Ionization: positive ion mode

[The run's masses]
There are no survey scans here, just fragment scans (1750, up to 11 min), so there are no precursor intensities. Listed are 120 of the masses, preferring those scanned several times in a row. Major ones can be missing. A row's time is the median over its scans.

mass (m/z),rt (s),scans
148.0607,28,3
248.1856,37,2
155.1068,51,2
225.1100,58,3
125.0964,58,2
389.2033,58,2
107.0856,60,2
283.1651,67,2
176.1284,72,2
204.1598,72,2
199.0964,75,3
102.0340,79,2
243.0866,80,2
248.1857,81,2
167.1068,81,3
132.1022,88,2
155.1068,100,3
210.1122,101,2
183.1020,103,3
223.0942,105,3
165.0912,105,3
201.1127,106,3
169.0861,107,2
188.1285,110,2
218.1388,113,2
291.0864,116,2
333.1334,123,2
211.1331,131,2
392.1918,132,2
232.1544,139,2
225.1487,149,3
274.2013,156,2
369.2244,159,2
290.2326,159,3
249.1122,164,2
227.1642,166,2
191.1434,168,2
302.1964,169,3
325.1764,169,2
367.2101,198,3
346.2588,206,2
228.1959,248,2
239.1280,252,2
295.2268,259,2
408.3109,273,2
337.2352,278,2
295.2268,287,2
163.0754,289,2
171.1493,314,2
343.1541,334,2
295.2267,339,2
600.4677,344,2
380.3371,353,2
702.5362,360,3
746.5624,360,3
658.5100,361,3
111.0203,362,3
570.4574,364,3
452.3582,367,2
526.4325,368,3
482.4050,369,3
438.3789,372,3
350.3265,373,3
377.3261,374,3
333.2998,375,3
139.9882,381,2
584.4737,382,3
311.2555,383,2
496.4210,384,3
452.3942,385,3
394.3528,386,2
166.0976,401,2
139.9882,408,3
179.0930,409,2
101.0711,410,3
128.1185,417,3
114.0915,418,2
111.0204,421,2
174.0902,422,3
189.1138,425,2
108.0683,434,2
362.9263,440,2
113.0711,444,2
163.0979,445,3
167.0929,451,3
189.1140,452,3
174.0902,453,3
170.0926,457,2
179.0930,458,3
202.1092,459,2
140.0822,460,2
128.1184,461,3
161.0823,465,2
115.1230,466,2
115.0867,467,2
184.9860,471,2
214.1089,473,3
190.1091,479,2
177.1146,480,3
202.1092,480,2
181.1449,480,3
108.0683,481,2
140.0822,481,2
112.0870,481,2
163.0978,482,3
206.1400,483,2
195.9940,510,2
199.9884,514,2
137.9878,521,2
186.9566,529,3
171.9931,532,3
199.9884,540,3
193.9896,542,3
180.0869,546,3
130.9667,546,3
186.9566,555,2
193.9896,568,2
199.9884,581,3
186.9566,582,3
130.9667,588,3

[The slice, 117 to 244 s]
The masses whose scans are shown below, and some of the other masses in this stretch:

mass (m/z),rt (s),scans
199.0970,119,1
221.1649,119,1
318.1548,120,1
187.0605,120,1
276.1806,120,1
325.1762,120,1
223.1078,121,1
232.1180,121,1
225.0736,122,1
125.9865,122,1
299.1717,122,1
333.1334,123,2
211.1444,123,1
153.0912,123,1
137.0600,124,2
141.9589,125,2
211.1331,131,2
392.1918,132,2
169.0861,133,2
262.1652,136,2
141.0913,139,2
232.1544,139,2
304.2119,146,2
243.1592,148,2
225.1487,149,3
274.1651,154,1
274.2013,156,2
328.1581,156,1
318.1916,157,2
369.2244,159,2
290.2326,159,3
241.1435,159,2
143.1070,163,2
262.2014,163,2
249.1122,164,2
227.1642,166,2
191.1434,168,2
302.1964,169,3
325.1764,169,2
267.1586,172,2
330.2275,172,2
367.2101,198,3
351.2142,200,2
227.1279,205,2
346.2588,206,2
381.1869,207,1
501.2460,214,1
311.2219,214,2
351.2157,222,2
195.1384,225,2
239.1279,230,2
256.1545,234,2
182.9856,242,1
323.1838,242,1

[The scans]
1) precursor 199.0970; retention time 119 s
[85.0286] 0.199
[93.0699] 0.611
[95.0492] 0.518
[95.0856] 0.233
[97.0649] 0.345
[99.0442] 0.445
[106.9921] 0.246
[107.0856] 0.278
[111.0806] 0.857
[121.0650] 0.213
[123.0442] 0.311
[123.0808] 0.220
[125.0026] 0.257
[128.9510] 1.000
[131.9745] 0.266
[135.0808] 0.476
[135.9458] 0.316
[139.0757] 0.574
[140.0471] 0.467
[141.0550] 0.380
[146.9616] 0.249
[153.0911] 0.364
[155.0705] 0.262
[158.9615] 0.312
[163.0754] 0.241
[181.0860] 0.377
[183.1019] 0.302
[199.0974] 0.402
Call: The ion is C10H15O4+. Confidence 0.99.
Peak assignments: 85.0286 C4H5O2+ loss of C6H10O2; 93.0699 C7H9+ loss of C3H6O4; 95.0492 C6H7O+ loss of C4H8O3; 95.0856 C7H11+ loss of C3H4O4; 97.0649 C6H9O+ loss of C4H6O3; 99.0442 C5H7O2+ loss of C5H8O2; 107.0856 C8H11+ loss of C2H4O4; 111.0806 C7H11O+ loss of C3H4O3; 121.0650 C8H9O+ loss of C2H6O3; 123.0442 C7H7O2+ loss of C3H8O2; 123.0808 C8H11O+ loss of C2H4O3; 135.0808 C9H11O+ loss of CH2O2 + H2O; 139.0757 C8H11O2+ loss of C2H4O2; 140.0471 C7H8O3+•; 141.0550 C7H9O3+ loss of C3H6O; 153.0911 C9H13O2+ loss of CH2O2; 155.0705 C8H11O3+ loss of C2H4O; 163.0754 C10H11O2+ loss of 2 H2O; 181.0860 C10H13O3+ loss of H2O; 199.0974 C10H15O4+ precursor
Candidates for C10H14O4 [M+H]+, with the chance of each: 1-(2-methyl-5-oxooxolan-2-yl)pentane-1,4-dione, CC(=O)CCC(=O)C1(C)CCC(=O)O1, p=0.14; something else, p=0.86

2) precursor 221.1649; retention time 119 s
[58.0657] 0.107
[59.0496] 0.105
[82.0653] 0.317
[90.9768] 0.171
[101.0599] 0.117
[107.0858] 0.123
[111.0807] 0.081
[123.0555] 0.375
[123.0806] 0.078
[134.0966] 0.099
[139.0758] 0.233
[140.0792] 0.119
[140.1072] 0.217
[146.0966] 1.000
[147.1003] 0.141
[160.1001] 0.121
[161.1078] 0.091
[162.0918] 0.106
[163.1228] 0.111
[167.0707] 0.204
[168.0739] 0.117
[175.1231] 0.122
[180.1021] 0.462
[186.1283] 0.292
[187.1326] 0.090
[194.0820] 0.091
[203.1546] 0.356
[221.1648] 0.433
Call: Likely formula C13H20N2O ([M+H]+, ion C13H21N2O+). Confidence 0.81.
Peak assignments: 58.0657 C3H8N+ loss of C10H13NO; 59.0496 C3H7O+ loss of C10H14N2; 82.0653 C5H8N+ loss of C8H13NO; 107.0858 C8H11+ loss of C5H10N2O; 111.0807 C7H11O+ loss of C6H10N2; 123.0555 C6H7N2O+ loss of C7H14; 123.0806 C8H11O+ loss of C5H10N2; 134.0966 C9H12N+ loss of C4H9NO; 140.1072 C8H14NO+ loss of C5H7N; 146.0966 C10H12N+ loss of C3H9NO; 160.1001 C10H12N2+•; 161.1078 C10H13N2+ loss of C3H8O; 162.0918 C10H12NO+ loss of C3H9N; 163.1228 C10H15N2+ loss of C3H6O; 175.1231 C11H15N2+ loss of C2H6O; 186.1283 C13H16N+ loss of H2O + NH3; 203.1546 C13H19N2+ loss of H2O; 221.1648 C13H21N2O+ precursor

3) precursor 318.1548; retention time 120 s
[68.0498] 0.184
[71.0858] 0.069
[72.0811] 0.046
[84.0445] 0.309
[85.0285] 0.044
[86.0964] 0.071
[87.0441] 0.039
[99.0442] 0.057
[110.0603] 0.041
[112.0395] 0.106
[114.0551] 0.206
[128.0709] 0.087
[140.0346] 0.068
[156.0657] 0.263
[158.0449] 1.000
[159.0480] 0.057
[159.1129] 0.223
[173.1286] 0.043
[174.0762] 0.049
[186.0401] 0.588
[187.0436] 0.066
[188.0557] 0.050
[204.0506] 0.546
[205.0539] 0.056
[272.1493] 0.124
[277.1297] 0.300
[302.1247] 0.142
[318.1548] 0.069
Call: Tentative composition C14H24NO7+. Confidence 0.78.
Peak assignments: 68.0498 C4H6N+; 71.0858 C5H11+; 72.0811 C4H10N+; 84.0445 C4H6NO+; 85.0285 C4H5O2+; 86.0964 C5H12N+; 99.0442 C5H7O2+; 110.0603 C6H8NO+; 112.0395 C5H6NO2+; 114.0551 C5H8NO2+; 128.0709 C6H10NO2+ loss of C8H14O5; 140.0346 C6H6NO3+ loss of C8H18O4; 156.0657 C7H10NO3+ loss of C7H14O4; 158.0449 C6H8NO4+ loss of C8H16O3; 174.0762 C7H12NO4+ loss of C7H12O3; 186.0401 C7H8NO5+ loss of C7H16O2; 188.0557 C7H10NO5+ loss of C7H14O2; 204.0506 C7H10NO6+ loss of C7H14O; 272.1493 C13H22NO5+ loss of CH2O2; 302.1247 C13H20NO7+ loss of CH4; 318.1548 C14H24NO7+ precursor

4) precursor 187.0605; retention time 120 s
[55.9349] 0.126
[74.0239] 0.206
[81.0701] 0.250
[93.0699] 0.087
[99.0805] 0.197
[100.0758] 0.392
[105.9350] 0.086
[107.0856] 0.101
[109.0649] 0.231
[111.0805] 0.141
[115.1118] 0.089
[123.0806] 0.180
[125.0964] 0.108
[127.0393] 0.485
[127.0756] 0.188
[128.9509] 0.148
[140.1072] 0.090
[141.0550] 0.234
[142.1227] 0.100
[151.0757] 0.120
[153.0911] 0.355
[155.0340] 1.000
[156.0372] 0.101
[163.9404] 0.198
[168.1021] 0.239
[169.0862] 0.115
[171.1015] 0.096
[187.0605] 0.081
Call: Likely formula C8H10O5 ([M+H]+, ion C8H11O5+). Confidence 0.77.
Peak assignments: 81.0701 C6H9+ loss of C2H2O5; 99.0805 C6H11O+ loss of C2O4; 109.0649 C7H9O+ loss of CH2O4; 127.0393 C6H7O3+ loss of C2H4O2; 141.0550 C7H9O3+ loss of CH2O2; 155.0340 C7H7O4+ loss of CH4O; 187.0605 C8H11O5+ precursor
Candidates for C8H10O5 [M+H]+, with the chance of each: methyl 2-(3-methoxy-5-oxo-2H-furan-2-yl)acetate, COC(=O)CC1OC(=O)C=C1OC, p=0.33; methyl 2-(4-hydroxy-3-methyl-5-oxo-2H-furan-2-yl)acetate, COC(=O)CC1OC(=O)C(O)=C1C, p=0.04; methyl 3-(2,5-dioxooxolan-3-yl)propanoate, COC(=O)CCC1CC(=O)OC1=O, p=0.03; something else, p=0.60

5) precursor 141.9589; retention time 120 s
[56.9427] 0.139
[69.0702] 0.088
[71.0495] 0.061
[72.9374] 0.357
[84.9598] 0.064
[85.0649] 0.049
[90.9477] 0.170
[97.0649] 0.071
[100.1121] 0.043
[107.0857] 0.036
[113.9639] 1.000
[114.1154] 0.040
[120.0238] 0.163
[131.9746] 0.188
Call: Likely inorganic or metal-containing ion. Confidence 0.80.

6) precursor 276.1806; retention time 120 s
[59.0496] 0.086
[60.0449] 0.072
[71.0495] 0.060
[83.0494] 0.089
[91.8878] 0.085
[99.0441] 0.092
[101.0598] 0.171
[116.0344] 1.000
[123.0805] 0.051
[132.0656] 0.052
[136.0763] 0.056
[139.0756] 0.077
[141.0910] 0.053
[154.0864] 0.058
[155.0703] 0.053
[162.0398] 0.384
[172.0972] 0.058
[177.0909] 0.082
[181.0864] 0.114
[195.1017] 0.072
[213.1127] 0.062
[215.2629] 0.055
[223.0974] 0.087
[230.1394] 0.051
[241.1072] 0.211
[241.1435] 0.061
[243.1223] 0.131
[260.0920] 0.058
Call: Likely formula C13H25NO5 ([M+H]+, ion C13H26NO5+). Confidence 0.73.
Peak assignments: 59.0496 C3H7O+; 60.0449 C2H6NO+; 71.0495 C4H7O+; 83.0494 C5H7O+ loss of C8H19NO4; 99.0441 C5H7O2+ loss of C8H19NO3; 101.0598 C5H9O2+ loss of C8H17NO3; 116.0344 C4H6NO3+ loss of C9H20O2; 123.0805 C8H11O+; 132.0656 C5H10NO3+ loss of C8H16O2; 136.0763 C8H10NO+; 139.0756 C8H11O2+; 141.0910 C8H13O2+ loss of C5H13NO3; 162.0398 C5H8NO5+ loss of C8H18; 172.0972 C8H14NO3+ loss of C5H12O2; 177.0909 C11H13O2+; 181.0864 C10H13O3+; 195.1017 C11H15O3+; 213.1127 C11H17O4+; 230.1394 C11H20NO4+ loss of C2H6O; 241.1435 C13H21O4+ loss of H2O + NH3

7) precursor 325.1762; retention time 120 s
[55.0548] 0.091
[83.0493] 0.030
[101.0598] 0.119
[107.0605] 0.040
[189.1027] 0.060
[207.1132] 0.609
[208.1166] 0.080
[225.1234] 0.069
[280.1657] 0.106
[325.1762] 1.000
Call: Tentative composition C16H25N2O5+. A better scan would help confirm this. Confidence 0.81.
Peak assignments: 55.0548 C4H7+; 83.0493 C5H7O+; 101.0598 C5H9O2+; 107.0605 C6H7N2+; 189.1027 C11H13N2O+ loss of C5H12O4; 207.1132 C11H15N2O2+ loss of C5H10O3; 225.1234 C11H17N2O3+ loss of C5H8O2; 325.1762 C16H25N2O5+ precursor

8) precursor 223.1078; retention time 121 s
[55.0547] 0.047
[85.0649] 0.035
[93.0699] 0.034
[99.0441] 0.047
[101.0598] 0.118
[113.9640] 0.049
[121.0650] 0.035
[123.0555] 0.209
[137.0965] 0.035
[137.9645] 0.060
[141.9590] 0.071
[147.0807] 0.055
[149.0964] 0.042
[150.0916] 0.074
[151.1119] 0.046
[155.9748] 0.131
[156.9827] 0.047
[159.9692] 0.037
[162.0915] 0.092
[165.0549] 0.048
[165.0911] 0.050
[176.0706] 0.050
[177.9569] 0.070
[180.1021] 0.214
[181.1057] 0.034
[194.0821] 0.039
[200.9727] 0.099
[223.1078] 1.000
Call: [M]+ of C11H15N2O3; best candidate, uncertain: 5-(3-carbamoylpyridin-1-ium-1-yl)pentanoic acid, NC(=O)c1ccc[n+](CCCCC(=O)O)c1. Confidence 0.63.
Peak assignments: 55.0547 C4H7+ loss of C7H8N2O3; 85.0649 C5H9O+ loss of C6H6N2O2; 93.0699 C7H9+ loss of C4H6N2O3; 99.0441 C5H7O2+ loss of C6H8N2O; 101.0598 C5H9O2+ loss of C6H6N2O; 121.0650 C8H9O+ loss of C3H6N2O2; 123.0555 C6H7N2O+ loss of C5H8O2; 137.0965 C9H13O+ loss of C2H2N2O2; 147.0807 C10H11O+ loss of CH4N2O2; 149.0964 C10H13O+ loss of CH2N2O2; 150.0916 C9H12NO+ loss of C2H3NO2; 151.1119 C10H15O+ loss of CN2O2; 162.0915 C10H12NO+ loss of CH3NO2; 165.0549 C9H9O3+ loss of C2H6N2; 165.0911 C10H13O2+ loss of CH2N2O; 176.0706 C10H10NO2+ loss of CH5NO; 180.1021 C10H14NO2+ loss of HNCO; 194.0821 C10H12NO3+ loss of CH3N; 223.1078 C11H15N2O3+ precursor
Candidates for C11H15N2O3 [M]+, with the chance of each: 5-(3-carbamoylpyridin-1-ium-1-yl)pentanoic acid, NC(=O)c1ccc[n+](CCCCC(=O)O)c1, p=0.63; something else, p=0.37

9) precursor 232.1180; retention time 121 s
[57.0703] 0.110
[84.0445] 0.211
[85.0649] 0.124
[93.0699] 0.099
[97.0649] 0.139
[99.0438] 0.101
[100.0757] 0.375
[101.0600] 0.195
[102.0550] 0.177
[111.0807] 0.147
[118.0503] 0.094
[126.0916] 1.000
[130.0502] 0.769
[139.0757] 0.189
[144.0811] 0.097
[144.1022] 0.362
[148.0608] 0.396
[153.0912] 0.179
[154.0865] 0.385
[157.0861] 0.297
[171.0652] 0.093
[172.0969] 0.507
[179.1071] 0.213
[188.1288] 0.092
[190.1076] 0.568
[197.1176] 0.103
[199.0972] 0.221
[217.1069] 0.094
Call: Likely formula C10H17NO5 ([M+H]+, ion C10H18NO5+). Confidence 0.89. Likely class: Carboxylic acids and derivatives.
Peak assignments: 57.0703 C4H9+ loss of C6H9NO5; 84.0445 C4H6NO+ loss of C6H12O4; 85.0649 C5H9O+ loss of C5H9NO4; 93.0699 C7H9+ loss of C3H9NO5; 97.0649 C6H9O+ loss of C4H9NO4; 99.0438 C5H7O2+ loss of C5H11NO3; 100.0757 C5H10NO+ loss of C5H8O4; 101.0600 C5H9O2+ loss of C5H9NO3; 102.0550 C4H8NO2+ loss of C6H10O3; 111.0807 C7H11O+ loss of C3H7NO4; 118.0503 C4H8NO3+ loss of C6H10O2; 126.0916 C7H12NO+ loss of C3H6O4; 130.0502 C5H8NO3+ loss of C5H10O2; 139.0757 C8H11O2+ loss of C2H7NO3; 144.1022 C7H14NO2+ loss of C3H4O3; 148.0608 C5H10NO4+ loss of C5H8O; 153.0912 C9H13O2+ loss of CH5NO3; 154.0865 C8H12NO2+ loss of C2H6O3; 157.0861 C8H13O3+ loss of C2H5NO2; 171.0652 C8H11O4+ loss of C2H7NO; 172.0969 C8H14NO3+ loss of C2H4O2; 188.1288 C9H18NO3+ loss of CO2; 190.1076 C8H16NO4+ loss of C2H2O

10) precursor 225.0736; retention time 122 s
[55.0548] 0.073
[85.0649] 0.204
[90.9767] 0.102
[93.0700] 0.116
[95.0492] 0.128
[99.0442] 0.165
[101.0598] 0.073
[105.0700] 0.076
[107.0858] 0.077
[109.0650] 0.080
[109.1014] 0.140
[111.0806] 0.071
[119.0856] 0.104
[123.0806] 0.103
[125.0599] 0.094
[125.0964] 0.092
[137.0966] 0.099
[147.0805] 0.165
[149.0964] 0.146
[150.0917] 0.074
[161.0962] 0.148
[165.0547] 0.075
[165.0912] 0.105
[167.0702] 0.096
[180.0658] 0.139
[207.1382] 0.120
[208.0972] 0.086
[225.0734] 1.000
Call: Tentative composition C9H14NaO5+. Confidence 0.56.
Peak assignments: 55.0548 C4H7+ loss of C5H7NaO5; 85.0649 C5H9O+ loss of C4H5NaO4; 93.0700 C7H9+ loss of C2H5NaO5; 95.0492 C6H7O+ loss of C3H7NaO4; 99.0442 C5H7O2+ loss of C4H7NaO3; 101.0598 C5H9O2+ loss of C4H5NaO3; 105.0700 C8H9+; 107.0858 C8H11+ loss of CH3NaO5; 109.0650 C7H9O+ loss of C2H5NaO4; 111.0806 C7H11O+ loss of C2H3NaO4; 123.0806 C8H11O+ loss of CH3NaO4; 125.0599 C7H9O2+ loss of C2H5NaO3; 165.0547 C9H9O3+; 167.0702 C9H11O3+; 225.0734 C9H14NaO5+ precursor

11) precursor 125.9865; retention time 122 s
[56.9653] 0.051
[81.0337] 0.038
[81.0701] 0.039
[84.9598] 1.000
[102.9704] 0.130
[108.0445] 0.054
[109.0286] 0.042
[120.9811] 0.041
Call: Likely calcium adduct ion: CaC3H4NO2+. Confidence 0.65.

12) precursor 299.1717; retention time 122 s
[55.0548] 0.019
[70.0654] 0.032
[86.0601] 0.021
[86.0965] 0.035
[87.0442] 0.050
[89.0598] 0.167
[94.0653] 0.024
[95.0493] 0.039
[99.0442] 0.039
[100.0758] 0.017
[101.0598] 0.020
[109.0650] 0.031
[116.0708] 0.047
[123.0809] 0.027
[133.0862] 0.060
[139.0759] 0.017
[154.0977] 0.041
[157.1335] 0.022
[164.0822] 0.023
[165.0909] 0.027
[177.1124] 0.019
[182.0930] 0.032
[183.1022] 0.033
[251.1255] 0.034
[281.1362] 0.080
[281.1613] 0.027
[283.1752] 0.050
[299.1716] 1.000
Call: Tentative composition C13H23N4O4+. This spectrum alone may not be enough to confirm it. Confidence 0.62.
Peak assignments: 55.0548 C4H7+; 70.0654 C4H8N+; 86.0601 C4H8NO+; 86.0965 C5H12N+; 87.0442 C4H7O2+; 89.0598 C4H9O2+; 94.0653 C6H8N+; 95.0493 C6H7O+; 99.0442 C5H7O2+; 100.0758 C5H10NO+ loss of C8H13N3O3; 101.0598 C5H9O2+ loss of C8H14N4O2; 109.0650 C7H9O+ loss of C6H14N4O3; 116.0708 C5H10NO2+ loss of C8H13N3O2; 123.0809 C8H11O+ loss of C5H12N4O3; 133.0862 C6H13O3+ loss of C7H10N4O; 139.0759 C8H11O2+ loss of C5H12N4O2; 154.0977 C7H12N3O+ loss of C6H11NO3; 157.1335 C8H17N2O+ loss of C5H6N2O3; 164.0822 C8H10N3O+ loss of C5H13NO3; 165.0909 C10H13O2+ loss of C3H10N4O2; 177.1124 C8H17O4+ loss of C5H6N4; 182.0930 C8H12N3O2+ loss of C5H11NO2; 183.1022 C10H15O3+ loss of C3H8N4O; 281.1613 C13H21N4O3+ loss of H2O; 299.1716 C13H23N4O4+ precursor

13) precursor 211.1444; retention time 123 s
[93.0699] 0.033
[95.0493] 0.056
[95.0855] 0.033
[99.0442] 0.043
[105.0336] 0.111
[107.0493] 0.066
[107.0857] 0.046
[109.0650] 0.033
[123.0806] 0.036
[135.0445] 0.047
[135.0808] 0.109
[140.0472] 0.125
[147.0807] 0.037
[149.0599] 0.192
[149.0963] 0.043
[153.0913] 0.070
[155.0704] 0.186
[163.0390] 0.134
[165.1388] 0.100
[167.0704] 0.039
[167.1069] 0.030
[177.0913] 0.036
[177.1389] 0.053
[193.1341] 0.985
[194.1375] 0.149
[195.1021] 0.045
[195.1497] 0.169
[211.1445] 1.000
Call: Likely formula C11H18N2O2 ([M+H]+, ion C11H19N2O2+). Confidence 0.74.
Peak assignments: 95.0493 C6H7O+ loss of C5H12N2O; 99.0442 C5H7O2+ loss of C6H12N2; 105.0336 C7H5O+; 107.0493 C7H7O+ loss of C4H12N2O; 107.0857 C8H11+ loss of C3H8N2O2; 135.0808 C9H11O+ loss of C2H8N2O; 149.0963 C10H13O+ loss of CH6N2O; 153.0913 C9H13O2+ loss of C2H6N2; 165.1388 C10H17N2+ loss of CH2O2; 193.1341 C11H17N2O+ loss of H2O; 211.1445 C11H19N2O2+ precursor
Candidates for C11H18N2O2 [M+H]+, with the chance of each: 8-(1H-imidazol-5-yl)octanoic acid, O=C(O)CCCCCCCc1cnc[nH]1, p=0.35; something else, p=0.65

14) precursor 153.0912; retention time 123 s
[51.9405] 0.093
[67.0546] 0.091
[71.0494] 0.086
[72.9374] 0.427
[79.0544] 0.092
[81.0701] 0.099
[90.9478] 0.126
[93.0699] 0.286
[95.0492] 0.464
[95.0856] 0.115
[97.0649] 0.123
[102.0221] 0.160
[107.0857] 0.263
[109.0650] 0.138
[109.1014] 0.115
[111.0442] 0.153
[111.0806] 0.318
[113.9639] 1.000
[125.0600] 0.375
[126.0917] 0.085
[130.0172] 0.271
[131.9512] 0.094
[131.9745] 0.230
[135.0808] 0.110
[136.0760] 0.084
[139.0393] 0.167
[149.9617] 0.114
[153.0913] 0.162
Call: Likely formula C9H12O2 ([M+H]+, ion C9H13O2+).

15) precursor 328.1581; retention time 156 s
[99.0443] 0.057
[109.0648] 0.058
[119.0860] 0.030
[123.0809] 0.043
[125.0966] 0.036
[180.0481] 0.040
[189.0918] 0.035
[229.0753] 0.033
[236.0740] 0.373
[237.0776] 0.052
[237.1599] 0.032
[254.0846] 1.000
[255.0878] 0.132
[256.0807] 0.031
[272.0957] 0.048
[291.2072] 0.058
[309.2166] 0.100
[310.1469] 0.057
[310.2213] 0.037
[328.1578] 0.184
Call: Candidate ion formulas, none certain: C16H26NO4S+, score 0.75. The first would be C16H25NO4S as [M+H]+. Under C16H26NO4S+: peaks explained: 310.1469 C16H24NO3S+, 272.0957 C12H18NO4S+, 254.0846 C12H16NO3S+, 123.0809 C8H11O+, 109.0648 C7H9O+, 99.0443 C5H7O2+.

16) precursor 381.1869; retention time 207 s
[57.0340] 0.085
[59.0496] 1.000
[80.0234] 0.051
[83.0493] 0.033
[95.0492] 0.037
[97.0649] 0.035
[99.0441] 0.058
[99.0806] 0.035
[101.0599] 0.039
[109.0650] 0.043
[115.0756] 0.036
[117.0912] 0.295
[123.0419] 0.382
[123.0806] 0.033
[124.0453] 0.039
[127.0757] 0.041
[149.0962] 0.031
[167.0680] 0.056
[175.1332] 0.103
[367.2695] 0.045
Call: Low-mass fragments fit 117.0912 C6H13O2+, 99.0441 C5H7O2+, 59.0496 C3H7O+, 57.0340 C3H5O+.

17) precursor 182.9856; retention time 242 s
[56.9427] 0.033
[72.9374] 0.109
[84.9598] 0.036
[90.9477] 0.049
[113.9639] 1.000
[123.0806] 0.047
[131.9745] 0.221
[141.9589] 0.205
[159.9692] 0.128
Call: Likely inorganic or metal-containing ion. Confidence 0.80.

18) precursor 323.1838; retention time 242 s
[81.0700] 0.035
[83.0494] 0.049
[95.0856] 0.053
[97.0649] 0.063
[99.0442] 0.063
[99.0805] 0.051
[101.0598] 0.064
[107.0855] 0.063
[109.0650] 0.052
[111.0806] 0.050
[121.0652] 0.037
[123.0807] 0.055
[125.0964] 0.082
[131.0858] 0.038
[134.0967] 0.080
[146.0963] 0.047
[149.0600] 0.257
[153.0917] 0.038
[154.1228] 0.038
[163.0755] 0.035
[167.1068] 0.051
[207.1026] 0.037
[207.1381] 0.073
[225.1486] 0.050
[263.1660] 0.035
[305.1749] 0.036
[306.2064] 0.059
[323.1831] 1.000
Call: Likely formula C16H28O5 ([M+Na]+, ion C16H28NaO5+). Another ion of the same compound would help confirm this. Confidence 0.78.
Peak assignments: 81.0700 C6H9+; 83.0494 C5H7O+; 95.0856 C7H11+; 97.0649 C6H9O+; 99.0442 C5H7O2+; 99.0805 C6H11O+; 101.0598 C5H9O2+; 107.0855 C8H11+; 109.0650 C7H9O+; 111.0806 C7H11O+; 121.0652 C8H9O+; 123.0807 C8H11O+; 125.0964 C8H13O+ loss of C8H15NaO4; 131.0858 C10H11+; 149.0600 C9H9O2+; 153.0917 C9H13O2+ loss of C7H15NaO3; 163.0755 C10H11O2+; 167.1068 C10H15O2+ loss of C6H13NaO3; 207.1381 C13H19O2+; 225.1486 C13H21O3+ loss of C3H7NaO2; 323.1831 C16H28NaO5+ precursor

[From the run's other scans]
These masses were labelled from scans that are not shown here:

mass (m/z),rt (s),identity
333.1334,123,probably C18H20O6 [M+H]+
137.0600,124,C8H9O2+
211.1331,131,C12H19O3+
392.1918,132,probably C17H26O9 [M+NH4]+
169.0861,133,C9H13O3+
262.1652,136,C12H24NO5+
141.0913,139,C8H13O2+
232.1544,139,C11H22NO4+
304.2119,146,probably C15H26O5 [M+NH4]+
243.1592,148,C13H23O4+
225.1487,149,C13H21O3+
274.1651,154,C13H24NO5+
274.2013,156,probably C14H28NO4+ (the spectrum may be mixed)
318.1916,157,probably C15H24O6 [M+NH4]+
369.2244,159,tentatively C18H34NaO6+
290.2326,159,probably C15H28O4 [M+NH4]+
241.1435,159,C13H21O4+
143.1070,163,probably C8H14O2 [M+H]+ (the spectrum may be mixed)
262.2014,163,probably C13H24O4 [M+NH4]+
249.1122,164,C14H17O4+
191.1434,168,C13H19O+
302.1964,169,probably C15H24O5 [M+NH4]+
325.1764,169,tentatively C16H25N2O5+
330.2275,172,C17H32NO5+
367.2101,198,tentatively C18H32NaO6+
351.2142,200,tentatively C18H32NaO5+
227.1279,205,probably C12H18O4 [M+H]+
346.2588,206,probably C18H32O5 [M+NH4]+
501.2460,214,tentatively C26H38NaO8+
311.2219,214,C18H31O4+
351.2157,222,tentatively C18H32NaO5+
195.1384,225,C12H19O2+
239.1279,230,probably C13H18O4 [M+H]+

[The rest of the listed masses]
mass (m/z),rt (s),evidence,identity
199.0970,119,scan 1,C10H15O4+
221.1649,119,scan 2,probably C13H20N2O [M+H]+
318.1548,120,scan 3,tentatively C14H24NO7+
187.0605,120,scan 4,probably C8H10O5 [M+H]+
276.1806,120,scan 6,probably C13H25NO5 [M+H]+
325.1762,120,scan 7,tentatively C16H25N2O5+
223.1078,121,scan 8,"tentatively 5-(3-carbamoylpyridin-1-ium-1-yl)pentanoic acid, C11H15N2O3 [M]+"
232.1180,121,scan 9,probably C10H17NO5 [M+H]+
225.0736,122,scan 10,tentatively C9H14NaO5+
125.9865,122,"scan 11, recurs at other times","probably a calcium adduct ion (perhaps background, or a peak's tail)"
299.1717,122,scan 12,tentatively C13H23N4O4+
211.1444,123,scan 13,probably C11H18N2O2 [M+H]+
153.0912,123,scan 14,probably C9H12O2 [M+H]+
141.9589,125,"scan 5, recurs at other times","probably an inorganic or metal-containing ion (perhaps background, or a peak's tail)"
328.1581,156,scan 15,unassigned
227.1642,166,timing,probably [M+H-H2O]+ of the molecule that gives 262.2014 (C13H24O4)
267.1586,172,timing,probably [M+H-H2O]+ of the molecule that gives 302.1964 (C15H24O5)
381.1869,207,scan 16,unassigned
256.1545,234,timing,probably [M+NH4]+ of the molecule that gives 239.1279 (C13H18O4)
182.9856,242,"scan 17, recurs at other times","probably an inorganic or metal-containing ion (perhaps background, or a peak's tail)"
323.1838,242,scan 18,probably C16H28O5 [M+Na]+

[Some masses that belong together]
- At 163 s, 2 masses probably come from one molecule, C13H24O4: 262.2014 [M+NH4]+ and 227.1642 [M+H-H2O]+.
- At 169 s, 2 masses probably come from one molecule, C15H24O5: 302.1964 [M+NH4]+ and 267.1586 [M+H-H2O]+.
- At 230 s, 2 masses probably come from one molecule, C13H18O4: 239.1279 [M+H]+ and 256.1545 [M+NH4]+.